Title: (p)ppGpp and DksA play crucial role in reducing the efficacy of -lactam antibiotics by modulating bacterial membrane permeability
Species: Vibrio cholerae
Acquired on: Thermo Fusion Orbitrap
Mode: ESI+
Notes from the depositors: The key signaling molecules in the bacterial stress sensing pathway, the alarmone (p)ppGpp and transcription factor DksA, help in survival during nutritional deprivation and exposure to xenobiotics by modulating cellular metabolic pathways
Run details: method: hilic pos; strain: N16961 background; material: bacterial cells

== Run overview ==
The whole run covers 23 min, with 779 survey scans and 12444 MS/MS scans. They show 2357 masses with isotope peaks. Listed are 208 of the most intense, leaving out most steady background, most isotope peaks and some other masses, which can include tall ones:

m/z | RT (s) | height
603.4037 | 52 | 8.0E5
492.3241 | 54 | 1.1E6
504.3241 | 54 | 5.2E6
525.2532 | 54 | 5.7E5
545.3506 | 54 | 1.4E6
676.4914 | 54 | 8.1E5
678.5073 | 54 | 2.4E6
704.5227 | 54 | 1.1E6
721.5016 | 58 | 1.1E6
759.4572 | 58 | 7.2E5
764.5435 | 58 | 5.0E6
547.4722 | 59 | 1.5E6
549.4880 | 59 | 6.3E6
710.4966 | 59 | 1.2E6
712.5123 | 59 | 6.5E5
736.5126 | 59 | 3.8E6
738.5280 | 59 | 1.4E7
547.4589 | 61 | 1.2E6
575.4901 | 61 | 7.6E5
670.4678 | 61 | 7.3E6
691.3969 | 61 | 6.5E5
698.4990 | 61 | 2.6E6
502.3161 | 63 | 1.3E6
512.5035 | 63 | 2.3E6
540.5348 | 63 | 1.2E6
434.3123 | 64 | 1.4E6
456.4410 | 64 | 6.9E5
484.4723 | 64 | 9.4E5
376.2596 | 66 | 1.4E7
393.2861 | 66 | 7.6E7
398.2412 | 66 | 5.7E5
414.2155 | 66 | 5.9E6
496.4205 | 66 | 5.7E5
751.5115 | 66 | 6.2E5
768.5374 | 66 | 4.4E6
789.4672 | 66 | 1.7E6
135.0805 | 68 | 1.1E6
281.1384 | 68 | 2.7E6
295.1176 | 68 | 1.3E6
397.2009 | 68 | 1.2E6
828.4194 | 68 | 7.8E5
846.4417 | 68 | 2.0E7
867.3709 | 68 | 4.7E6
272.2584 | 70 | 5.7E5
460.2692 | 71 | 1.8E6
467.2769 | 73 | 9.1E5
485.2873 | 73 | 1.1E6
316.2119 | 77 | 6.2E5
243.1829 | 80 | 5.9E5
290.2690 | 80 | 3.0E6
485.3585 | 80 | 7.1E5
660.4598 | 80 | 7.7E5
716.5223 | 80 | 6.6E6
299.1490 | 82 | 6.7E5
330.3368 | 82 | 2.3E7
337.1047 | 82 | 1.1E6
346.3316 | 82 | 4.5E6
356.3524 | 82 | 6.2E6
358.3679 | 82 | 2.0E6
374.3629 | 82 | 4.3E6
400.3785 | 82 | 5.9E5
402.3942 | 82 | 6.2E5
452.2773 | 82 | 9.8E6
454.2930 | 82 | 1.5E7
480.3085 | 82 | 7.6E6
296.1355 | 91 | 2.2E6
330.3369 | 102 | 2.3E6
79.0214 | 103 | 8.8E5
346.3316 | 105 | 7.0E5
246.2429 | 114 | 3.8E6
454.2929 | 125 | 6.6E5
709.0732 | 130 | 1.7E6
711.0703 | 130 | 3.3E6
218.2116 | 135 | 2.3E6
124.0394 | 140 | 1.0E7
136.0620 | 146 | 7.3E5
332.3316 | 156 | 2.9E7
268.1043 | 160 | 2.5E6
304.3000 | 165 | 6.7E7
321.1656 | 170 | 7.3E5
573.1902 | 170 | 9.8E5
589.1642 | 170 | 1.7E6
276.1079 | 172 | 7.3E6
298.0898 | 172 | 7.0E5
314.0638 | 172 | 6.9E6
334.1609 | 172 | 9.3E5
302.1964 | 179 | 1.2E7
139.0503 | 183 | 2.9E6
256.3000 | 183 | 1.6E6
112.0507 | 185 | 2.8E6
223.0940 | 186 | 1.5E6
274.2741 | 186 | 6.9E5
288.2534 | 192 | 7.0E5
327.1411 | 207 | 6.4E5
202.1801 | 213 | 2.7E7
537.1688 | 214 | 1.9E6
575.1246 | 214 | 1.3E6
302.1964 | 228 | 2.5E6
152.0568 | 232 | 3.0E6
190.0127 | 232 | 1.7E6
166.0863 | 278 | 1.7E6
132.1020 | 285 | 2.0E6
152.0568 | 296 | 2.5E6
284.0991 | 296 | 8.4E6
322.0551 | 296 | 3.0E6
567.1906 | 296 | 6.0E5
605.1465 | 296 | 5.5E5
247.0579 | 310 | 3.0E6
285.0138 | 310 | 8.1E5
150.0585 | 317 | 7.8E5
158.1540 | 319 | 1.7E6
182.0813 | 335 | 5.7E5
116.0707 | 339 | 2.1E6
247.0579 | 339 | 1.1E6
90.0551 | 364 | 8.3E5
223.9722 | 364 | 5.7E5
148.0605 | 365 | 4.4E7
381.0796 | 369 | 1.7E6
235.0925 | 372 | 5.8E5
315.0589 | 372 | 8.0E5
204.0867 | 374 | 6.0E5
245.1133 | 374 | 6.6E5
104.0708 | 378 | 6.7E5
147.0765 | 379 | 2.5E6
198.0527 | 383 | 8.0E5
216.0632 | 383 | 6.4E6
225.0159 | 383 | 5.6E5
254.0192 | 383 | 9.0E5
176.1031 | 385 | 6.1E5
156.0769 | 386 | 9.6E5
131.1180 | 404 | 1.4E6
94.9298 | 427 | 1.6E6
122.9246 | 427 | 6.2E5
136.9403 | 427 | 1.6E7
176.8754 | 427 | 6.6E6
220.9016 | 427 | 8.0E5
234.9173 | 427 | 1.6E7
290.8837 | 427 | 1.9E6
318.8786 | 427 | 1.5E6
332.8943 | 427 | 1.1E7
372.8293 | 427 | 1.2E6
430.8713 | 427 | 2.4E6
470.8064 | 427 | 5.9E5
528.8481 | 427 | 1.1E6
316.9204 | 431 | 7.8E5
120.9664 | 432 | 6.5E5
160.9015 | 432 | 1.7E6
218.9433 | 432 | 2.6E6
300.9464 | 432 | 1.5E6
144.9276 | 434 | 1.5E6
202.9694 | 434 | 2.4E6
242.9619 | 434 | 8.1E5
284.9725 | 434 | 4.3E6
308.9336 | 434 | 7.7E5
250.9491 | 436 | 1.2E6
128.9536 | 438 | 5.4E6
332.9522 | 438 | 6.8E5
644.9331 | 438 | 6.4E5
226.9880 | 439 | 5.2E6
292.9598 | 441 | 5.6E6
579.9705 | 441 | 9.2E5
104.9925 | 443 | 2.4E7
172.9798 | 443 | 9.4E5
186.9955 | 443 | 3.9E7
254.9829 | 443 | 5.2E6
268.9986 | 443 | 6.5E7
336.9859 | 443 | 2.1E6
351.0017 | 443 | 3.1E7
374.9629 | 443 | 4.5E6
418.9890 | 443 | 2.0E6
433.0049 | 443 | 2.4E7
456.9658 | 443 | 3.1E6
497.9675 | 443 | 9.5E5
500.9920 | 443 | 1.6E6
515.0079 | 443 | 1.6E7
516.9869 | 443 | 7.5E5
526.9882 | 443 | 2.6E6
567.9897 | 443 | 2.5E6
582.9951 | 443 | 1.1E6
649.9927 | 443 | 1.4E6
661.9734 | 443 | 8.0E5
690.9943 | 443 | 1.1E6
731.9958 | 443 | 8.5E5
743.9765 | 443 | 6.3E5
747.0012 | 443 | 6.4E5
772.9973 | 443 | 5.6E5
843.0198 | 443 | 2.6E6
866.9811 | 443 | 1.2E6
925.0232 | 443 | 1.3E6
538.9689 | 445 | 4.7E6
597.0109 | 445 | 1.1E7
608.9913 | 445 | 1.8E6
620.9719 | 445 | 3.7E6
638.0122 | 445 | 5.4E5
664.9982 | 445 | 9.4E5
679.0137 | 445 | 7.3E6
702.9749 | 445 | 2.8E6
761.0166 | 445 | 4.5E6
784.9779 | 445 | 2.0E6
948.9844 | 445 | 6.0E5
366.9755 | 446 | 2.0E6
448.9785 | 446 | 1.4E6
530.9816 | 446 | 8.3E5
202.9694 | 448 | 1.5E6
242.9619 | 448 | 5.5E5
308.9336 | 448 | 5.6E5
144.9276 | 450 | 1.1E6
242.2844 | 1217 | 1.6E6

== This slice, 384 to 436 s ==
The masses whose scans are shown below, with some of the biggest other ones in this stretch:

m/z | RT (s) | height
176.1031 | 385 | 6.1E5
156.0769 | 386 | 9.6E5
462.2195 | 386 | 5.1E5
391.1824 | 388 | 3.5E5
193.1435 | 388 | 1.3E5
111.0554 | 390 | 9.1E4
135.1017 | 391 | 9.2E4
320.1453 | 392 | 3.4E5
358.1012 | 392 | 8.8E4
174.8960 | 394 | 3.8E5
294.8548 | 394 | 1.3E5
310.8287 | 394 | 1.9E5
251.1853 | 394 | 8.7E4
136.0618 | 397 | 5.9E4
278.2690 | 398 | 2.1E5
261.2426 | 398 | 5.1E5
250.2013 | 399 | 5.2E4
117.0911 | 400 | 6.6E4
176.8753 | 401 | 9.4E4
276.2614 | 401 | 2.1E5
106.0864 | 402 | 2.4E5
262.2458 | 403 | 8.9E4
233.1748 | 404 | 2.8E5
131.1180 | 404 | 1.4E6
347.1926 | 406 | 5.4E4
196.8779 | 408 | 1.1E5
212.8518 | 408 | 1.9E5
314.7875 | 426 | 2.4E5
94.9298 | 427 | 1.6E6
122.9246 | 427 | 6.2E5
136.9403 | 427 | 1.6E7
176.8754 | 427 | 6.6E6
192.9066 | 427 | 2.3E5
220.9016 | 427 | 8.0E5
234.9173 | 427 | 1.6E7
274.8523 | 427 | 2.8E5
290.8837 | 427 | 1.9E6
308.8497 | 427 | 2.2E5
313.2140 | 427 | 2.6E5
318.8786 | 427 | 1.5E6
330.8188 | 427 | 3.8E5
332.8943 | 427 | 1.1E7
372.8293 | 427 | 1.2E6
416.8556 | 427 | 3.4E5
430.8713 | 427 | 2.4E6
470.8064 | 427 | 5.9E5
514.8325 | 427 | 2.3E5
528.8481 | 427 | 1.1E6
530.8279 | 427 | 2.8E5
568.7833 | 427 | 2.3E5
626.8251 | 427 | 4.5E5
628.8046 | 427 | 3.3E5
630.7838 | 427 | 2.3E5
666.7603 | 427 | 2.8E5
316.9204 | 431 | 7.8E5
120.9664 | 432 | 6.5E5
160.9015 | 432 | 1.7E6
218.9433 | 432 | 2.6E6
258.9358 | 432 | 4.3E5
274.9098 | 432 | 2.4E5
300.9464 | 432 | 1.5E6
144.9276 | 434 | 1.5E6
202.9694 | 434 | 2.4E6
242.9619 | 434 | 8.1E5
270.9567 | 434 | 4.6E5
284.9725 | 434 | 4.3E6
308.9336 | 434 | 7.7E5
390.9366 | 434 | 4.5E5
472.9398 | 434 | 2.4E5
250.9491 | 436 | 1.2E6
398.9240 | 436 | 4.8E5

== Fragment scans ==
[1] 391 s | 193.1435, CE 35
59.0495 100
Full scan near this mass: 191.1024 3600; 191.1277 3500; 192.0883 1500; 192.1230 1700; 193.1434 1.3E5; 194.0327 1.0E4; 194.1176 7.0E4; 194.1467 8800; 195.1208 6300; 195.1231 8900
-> Ion C9H21O4+, likely [M+H]+ of C9H20O4; structure open.
Candidates for C9H20O4 [M+H]+, with the chance of each: 3-[3-(3-hydroxypropoxy)propoxy]propan-1-ol, OCCCOCCCOCCCO 0.13 | CC(CO)OCCCOCCCO (in silico) 0.07 | CCOCCC(OCC)OCCO (in silico) 0.04 | something else 0.76
Assigned peaks: 59.0495 C3H7O+ (C6H14O3 lost)

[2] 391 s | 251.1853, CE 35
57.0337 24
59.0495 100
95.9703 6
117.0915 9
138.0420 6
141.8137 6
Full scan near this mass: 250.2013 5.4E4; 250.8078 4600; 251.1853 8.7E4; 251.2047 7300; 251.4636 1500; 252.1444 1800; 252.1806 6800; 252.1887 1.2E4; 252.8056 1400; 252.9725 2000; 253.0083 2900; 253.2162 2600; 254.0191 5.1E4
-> [M+H]+ of C12H26O5; a weak lead is Tetrapropylene glycol, CC(O)COC(C)COC(C)COC(C)CO or something close to it.
Candidates for C12H26O5 [M+H]+, with the chance of each: Tetrapropylene glycol, CC(O)COC(C)COC(C)COC(C)CO 0.38 | CC(O)COCC(C)OC(C)COCC(C)O 0.07 | 1-[2-[2-(2-hydroxypropoxy)propoxy]propoxy]propan-2-ol, CC(O)COCC(C)OCC(C)OCC(C)O 0.06 | 3-[3-[3-(3-hydroxypropoxy)propoxy]propoxy]propan-1-ol, OCCCOCCCOCCCOCCCO 0.04 | something else 0.45
Assigned peaks: 57.0337 C3H5O+ | 59.0495 C3H7O+ (C9H20O4 lost) | 117.0915 C6H13O2+ (C6H14O3 lost)

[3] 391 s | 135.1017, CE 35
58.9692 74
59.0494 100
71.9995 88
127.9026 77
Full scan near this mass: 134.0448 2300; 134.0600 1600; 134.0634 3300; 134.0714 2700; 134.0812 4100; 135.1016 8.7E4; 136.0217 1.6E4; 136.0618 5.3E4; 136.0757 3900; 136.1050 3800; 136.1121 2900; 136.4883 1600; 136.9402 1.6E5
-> Ion C6H15O3+, likely [M+H]+ of C6H14O3; structure open.

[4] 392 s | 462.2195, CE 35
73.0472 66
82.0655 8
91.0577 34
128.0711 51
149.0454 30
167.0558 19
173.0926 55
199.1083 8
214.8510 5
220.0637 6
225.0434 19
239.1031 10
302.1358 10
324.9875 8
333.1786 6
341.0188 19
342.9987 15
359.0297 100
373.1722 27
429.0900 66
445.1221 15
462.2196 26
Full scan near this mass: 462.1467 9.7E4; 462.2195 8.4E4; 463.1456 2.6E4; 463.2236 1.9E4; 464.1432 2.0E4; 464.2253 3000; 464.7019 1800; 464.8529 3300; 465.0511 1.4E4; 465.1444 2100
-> Likely siloxane background ion. The spectrum may be mixed.

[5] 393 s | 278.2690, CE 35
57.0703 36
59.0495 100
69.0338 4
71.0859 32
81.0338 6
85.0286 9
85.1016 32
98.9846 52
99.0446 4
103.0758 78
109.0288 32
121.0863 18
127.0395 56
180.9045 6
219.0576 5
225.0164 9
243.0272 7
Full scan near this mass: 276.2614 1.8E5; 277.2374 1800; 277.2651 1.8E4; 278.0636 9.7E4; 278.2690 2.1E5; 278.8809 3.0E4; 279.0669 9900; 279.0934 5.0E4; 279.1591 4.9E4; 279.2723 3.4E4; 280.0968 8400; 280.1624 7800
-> [M+NH4]+ of C15H32O3; a weak lead is 1-[2-(2-methoxyethoxy)ethoxy]decane, CCCCCCCCCCOCCOCCOC or something close to it.
Assigned peaks: 57.0703 C4H9+ | 59.0495 C3H7O+ | 69.0338 C4H5O+ | 71.0859 C5H11+ | 85.1016 C6H13+ | 103.0758 C5H11O2+ | 121.0863 C5H13O3+ (C10H23N lost)

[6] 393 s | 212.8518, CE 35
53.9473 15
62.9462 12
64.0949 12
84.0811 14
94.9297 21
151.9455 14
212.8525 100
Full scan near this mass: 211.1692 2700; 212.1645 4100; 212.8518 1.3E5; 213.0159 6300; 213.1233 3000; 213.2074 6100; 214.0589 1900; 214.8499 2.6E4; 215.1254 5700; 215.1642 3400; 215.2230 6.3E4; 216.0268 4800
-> Likely inorganic or metal-containing ion.

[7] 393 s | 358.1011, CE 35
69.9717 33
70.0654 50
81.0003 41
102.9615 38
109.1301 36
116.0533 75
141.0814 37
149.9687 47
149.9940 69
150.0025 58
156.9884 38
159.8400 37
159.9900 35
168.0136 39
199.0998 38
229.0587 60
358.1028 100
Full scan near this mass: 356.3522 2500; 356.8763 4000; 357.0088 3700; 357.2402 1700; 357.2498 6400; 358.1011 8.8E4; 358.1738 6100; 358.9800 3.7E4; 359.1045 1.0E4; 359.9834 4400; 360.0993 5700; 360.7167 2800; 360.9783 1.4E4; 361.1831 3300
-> Ion formula C12H21KN3O7+; adduct and structure open. Another ion of the same compound would help confirm this.

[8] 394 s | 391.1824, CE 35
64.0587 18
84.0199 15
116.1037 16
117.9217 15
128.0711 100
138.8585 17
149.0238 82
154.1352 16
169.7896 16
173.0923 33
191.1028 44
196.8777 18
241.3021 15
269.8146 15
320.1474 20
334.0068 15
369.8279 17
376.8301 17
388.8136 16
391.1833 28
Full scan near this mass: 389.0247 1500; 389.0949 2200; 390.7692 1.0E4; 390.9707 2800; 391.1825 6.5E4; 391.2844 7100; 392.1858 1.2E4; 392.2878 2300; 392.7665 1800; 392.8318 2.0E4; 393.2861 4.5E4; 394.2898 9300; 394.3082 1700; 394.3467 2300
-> Ion C15H27N4O8+, likely [M+H]+ of C15H26N4O8; structure open.
Candidates for C15H26N4O8 [M+H]+, with the chance of each: alanyl-gamma-glutamyl-meso-diaminopimelic acid, CC(N)C(=O)NC(CCC(=O)NC(CCCC(N)C(=O)O)C(=O)O)C(=O)O 0.46 | CC(N)C(=O)NC(CCC(=O)O)C(=O)NC(CCCC(N)C(=O)O)C(=O)O 0.04 | something else 0.50
Assigned peaks: 128.0711 C6H10NO2+ | 149.0238 C8H5O3+ | 154.1352 C8H16N3+ | 173.0923 C7H13N2O3+ | 191.1028 C7H15N2O4+ | 320.1474 C12H22N3O7+ (C3H5NO lost) | 391.1833 C15H27N4O8+ precursor

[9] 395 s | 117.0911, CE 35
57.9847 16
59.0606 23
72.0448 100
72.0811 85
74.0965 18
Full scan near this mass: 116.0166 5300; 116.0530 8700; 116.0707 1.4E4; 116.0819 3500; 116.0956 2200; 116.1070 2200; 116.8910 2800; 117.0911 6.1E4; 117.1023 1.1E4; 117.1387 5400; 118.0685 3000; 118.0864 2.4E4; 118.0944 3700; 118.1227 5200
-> Best ion formula, uncertain: C6H13O2+. May be an in-source fragment. Much of the strong signal is not assigned to this ion.

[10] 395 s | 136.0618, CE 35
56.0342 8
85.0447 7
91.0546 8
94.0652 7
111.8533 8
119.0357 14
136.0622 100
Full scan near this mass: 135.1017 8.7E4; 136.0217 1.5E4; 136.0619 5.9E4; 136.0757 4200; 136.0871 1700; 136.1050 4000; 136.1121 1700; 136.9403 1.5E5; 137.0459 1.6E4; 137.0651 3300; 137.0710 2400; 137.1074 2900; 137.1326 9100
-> Ion formula C5H6N5+; adduct and structure open.

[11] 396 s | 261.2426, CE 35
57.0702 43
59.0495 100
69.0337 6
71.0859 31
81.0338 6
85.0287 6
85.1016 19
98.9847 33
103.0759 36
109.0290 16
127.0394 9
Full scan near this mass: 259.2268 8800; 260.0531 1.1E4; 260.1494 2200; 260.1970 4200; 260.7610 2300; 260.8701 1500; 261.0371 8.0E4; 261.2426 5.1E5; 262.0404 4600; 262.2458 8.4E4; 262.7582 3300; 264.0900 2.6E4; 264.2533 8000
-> [M+H]+ of C15H32O3; a weak lead is 1-[2-(2-methoxyethoxy)ethoxy]decane, CCCCCCCCCCOCCOCCOC or something close to it. Class: Organooxygen compounds.
Assigned peaks: 57.0702 C4H9+ | 59.0495 C3H7O+ | 69.0337 C4H5O+ | 71.0859 C5H11+ (C10H22O3 lost) | 85.1016 C6H13+ (C9H20O3 lost) | 103.0759 C5H11O2+ (C10H22O lost)

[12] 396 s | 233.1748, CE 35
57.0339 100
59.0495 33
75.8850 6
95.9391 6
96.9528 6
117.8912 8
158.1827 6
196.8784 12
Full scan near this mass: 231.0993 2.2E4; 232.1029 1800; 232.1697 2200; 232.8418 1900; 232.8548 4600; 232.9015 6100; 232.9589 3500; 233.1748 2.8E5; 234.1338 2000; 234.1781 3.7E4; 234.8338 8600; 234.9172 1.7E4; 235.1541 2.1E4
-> Ion formula C12H25O4+; adduct and structure open. This scan alone may not settle the call.
Assigned peaks: 57.0339 C3H5O+ (C9H20O3 lost) | 59.0495 C3H7O+ (C9H18O3 lost)

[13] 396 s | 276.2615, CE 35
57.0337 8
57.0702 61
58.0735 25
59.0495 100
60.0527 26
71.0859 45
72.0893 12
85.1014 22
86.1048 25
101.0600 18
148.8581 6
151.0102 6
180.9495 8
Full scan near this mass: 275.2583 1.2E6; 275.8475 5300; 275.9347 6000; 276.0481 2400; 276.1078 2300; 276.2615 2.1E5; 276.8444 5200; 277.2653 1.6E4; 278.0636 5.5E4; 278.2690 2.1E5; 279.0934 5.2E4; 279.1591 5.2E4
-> Ion C16H35O3+, likely [M+H]+ of C16H34O3; structure open. What was isolated is the M+1 isotope of that ion.

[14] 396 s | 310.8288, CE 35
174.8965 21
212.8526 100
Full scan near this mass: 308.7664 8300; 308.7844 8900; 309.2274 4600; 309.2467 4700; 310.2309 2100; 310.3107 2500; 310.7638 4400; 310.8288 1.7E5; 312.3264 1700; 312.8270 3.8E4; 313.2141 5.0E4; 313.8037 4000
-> Likely inorganic or metal-containing ion. This scan alone may not settle the call.

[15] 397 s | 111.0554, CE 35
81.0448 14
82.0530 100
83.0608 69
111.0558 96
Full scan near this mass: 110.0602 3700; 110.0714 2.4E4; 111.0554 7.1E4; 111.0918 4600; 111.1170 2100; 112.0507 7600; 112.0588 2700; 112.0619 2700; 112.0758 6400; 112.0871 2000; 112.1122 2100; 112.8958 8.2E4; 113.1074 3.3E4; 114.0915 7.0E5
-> [M+H]+ of C5H6N2O, probably Imidazole-4-acetaldehyde, O=CCc1c[nH]cn1. Class: Azoles.
Candidates for C5H6N2O [M+H]+, with the chance of each: Imidazole-4-acetaldehyde, O=CCc1c[nH]cn1 0.82 | something else 0.18
Assigned peaks: 81.0448 C4H5N2+ (CH2O lost) | 83.0608 C4H7N2+ (CO lost) | 111.0558 C5H7N2O+ precursor

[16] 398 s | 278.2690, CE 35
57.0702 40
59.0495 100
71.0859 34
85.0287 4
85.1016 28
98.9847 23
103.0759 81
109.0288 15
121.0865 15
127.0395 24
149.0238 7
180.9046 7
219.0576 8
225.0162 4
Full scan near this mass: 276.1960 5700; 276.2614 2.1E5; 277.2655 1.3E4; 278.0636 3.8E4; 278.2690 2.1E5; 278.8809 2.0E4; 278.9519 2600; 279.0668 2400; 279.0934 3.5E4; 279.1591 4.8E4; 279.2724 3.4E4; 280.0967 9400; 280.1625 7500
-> [M+NH4]+ of C15H32O3; a weak lead is 1-[2-(2-methoxyethoxy)ethoxy]decane, CCCCCCCCCCOCCOCCOC or something close to it.
Assigned peaks: 57.0702 C4H9+ | 59.0495 C3H7O+ | 71.0859 C5H11+ | 85.1016 C6H13+ | 103.0759 C5H11O2+ | 121.0865 C5H13O3+ (C10H23N lost)

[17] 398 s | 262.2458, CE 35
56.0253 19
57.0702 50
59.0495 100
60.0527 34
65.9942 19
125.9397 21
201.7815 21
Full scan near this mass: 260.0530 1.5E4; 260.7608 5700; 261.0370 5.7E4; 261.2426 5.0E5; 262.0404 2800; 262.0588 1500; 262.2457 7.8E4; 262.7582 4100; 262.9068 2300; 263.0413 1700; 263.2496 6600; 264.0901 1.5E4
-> [M+H]+ of C15H32O3; a weak lead is 1-[2-(2-methoxyethoxy)ethoxy]decane, CCCCCCCCCCOCCOCCOC or something close to it. What was isolated is the M+1 isotope of that ion.

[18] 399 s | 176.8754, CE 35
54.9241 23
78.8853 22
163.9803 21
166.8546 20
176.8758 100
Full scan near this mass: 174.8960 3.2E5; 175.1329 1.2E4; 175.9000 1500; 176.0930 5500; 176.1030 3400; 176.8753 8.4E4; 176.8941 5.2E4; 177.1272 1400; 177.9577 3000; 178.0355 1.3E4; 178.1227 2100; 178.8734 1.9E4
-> Likely inorganic or metal-containing ion.

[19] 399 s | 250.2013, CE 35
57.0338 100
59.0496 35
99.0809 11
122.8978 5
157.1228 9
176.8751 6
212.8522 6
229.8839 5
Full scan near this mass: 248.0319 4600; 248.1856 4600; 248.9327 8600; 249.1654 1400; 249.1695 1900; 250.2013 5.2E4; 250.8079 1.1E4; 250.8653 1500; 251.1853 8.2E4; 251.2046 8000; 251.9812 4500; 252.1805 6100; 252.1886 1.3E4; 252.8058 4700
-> Best ion formula, uncertain: C12H28NO4+.
Candidates for C12H24O4 [M+NH4]+, with the chance of each: C=CCOCC(C)OCC(C)OCC(C)O 0.31 | 2-[2-(2-prop-2-enoxypropoxy)propoxy]propan-1-ol, C=CCOC(C)COC(C)COC(C)CO 0.05 | something else 0.64
Assigned peaks: 57.0338 C3H5O+ | 59.0496 C3H7O+ (C9H21NO3 lost) | 99.0809 C6H11O+ | 157.1228 C9H17O2+

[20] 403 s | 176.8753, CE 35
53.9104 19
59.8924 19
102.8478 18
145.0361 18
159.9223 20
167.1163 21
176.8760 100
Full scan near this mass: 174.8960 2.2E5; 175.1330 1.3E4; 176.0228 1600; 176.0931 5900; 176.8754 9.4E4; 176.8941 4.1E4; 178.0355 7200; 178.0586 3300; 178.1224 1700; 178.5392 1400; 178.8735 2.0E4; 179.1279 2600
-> Likely inorganic or metal-containing ion.

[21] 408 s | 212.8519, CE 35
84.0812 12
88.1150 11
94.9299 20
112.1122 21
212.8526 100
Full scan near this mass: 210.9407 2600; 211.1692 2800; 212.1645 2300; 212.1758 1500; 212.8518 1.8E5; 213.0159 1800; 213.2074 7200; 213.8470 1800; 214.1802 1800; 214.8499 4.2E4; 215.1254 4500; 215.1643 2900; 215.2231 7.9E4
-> Likely inorganic or metal-containing ion. This scan alone may not settle the call.

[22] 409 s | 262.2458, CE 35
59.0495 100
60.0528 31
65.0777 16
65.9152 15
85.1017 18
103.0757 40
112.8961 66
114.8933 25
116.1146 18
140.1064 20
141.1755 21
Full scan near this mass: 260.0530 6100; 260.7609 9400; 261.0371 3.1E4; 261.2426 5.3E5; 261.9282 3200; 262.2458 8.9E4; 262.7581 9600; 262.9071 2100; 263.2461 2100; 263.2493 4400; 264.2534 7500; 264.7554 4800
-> Ion formula C15H33O3+; adduct and structure open. What was isolated is the M+1 isotope of that ion.

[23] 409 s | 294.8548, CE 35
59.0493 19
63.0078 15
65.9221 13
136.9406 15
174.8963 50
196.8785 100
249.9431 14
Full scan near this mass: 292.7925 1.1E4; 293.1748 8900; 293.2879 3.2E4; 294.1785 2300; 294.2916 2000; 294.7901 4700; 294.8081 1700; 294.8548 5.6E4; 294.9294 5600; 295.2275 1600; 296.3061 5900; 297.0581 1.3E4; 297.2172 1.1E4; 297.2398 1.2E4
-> Likely inorganic or metal-containing ion. This scan alone may not settle the call.

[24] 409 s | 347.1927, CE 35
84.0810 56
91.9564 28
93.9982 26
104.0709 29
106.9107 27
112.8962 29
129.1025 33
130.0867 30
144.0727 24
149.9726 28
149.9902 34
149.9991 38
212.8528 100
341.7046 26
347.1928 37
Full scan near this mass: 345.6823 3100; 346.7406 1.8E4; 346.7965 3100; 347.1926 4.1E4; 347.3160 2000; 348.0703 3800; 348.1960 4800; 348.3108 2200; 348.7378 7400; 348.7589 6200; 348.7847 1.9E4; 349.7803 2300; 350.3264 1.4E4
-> Ion formula C14H27N4O6+; adduct and structure open. This scan alone may not settle the call. Much of the strong signal is not assigned to this ion.

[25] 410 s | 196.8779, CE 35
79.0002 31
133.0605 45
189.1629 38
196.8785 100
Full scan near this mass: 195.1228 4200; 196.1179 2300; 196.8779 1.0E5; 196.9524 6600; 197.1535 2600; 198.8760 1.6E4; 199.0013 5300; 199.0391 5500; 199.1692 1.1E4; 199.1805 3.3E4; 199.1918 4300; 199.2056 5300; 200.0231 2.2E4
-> Likely inorganic or metal-containing ion. This scan alone may not settle the call.

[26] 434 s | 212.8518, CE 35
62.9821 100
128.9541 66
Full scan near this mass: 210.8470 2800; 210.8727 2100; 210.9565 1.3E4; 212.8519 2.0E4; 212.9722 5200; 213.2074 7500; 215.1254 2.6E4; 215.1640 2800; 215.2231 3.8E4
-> Likely inorganic or metal-containing ion. This scan alone may not settle the call.

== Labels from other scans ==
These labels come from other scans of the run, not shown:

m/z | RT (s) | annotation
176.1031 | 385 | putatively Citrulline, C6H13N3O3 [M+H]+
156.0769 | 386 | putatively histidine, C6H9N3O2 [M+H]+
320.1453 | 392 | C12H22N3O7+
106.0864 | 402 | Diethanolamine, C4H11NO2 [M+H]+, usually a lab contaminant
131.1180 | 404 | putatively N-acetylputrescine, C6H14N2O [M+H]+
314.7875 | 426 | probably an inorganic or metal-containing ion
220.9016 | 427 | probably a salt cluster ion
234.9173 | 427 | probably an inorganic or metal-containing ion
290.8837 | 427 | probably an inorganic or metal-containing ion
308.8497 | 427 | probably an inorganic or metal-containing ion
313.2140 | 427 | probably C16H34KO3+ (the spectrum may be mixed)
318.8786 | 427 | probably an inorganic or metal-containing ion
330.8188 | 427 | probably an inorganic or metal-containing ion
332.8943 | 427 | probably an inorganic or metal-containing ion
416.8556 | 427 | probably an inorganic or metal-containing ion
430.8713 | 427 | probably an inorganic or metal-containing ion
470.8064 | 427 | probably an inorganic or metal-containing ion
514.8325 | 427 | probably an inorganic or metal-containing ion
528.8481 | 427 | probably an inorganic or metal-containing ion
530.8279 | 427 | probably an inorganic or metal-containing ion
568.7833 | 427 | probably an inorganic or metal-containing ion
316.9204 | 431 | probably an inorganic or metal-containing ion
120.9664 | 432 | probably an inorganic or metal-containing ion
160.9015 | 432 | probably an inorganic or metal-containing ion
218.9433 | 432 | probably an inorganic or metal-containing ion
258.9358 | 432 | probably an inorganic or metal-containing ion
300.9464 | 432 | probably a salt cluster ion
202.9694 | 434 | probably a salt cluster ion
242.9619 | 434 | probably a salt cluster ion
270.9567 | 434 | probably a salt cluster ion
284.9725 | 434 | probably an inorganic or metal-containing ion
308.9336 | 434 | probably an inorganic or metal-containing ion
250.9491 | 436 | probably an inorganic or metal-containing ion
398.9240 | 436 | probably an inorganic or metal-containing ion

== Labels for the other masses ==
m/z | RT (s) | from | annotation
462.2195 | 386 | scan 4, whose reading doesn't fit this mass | unlabelled
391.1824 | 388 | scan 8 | probably C15H26N4O8 [M+H]+
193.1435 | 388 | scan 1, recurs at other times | probably C9H20O4 [M+H]+ (perhaps background, or a peak's tail)
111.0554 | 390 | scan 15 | likely Imidazole-4-acetaldehyde, C5H6N2O [M+H]+
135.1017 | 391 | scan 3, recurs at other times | probably C6H14O3 [M+H]+ (perhaps background, or a peak's tail)
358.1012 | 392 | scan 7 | probably C12H21KN3O7+
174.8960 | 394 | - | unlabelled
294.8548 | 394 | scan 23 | probably an inorganic or metal-containing ion
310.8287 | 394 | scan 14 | probably an inorganic or metal-containing ion
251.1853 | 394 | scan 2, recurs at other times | tentatively Tetrapropylene glycol or an isomer, C12H26O5 [M+H]+, usually a lab contaminant (perhaps background, or a peak's tail)
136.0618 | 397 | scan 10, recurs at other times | probably C5H6N5+ (perhaps background, or a peak's tail)
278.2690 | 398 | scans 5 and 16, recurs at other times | tentatively 1-[2-(2-methoxyethoxy)ethoxy]decane or an isomer, C15H32O3 [M+NH4]+, usually a lab contaminant (perhaps background, or a peak's tail)
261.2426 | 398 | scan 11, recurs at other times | tentatively 1-[2-(2-methoxyethoxy)ethoxy]decane or an isomer, C15H32O3 [M+H]+, usually a lab contaminant (perhaps background, or a peak's tail)
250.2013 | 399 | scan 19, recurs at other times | tentatively C12H28NO4+ (perhaps background, or a peak's tail)
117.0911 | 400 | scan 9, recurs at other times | tentatively C6H13O2+ (the spectrum may be mixed) (perhaps background, or a peak's tail)
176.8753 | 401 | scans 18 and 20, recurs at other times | probably an inorganic or metal-containing ion (perhaps background, or a peak's tail)
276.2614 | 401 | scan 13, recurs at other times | perhaps an isotope peak of C16H35O3+ (perhaps background, or a peak's tail)
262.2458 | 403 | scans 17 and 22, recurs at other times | perhaps an isotope peak of C15H33O3+ (perhaps background, or a peak's tail)
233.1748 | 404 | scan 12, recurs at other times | probably C12H25O4+ (perhaps background, or a peak's tail)
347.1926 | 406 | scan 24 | probably C14H27N4O6+ (the spectrum may be mixed)
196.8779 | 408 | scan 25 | probably an inorganic or metal-containing ion
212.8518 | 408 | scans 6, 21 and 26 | probably an inorganic or metal-containing ion
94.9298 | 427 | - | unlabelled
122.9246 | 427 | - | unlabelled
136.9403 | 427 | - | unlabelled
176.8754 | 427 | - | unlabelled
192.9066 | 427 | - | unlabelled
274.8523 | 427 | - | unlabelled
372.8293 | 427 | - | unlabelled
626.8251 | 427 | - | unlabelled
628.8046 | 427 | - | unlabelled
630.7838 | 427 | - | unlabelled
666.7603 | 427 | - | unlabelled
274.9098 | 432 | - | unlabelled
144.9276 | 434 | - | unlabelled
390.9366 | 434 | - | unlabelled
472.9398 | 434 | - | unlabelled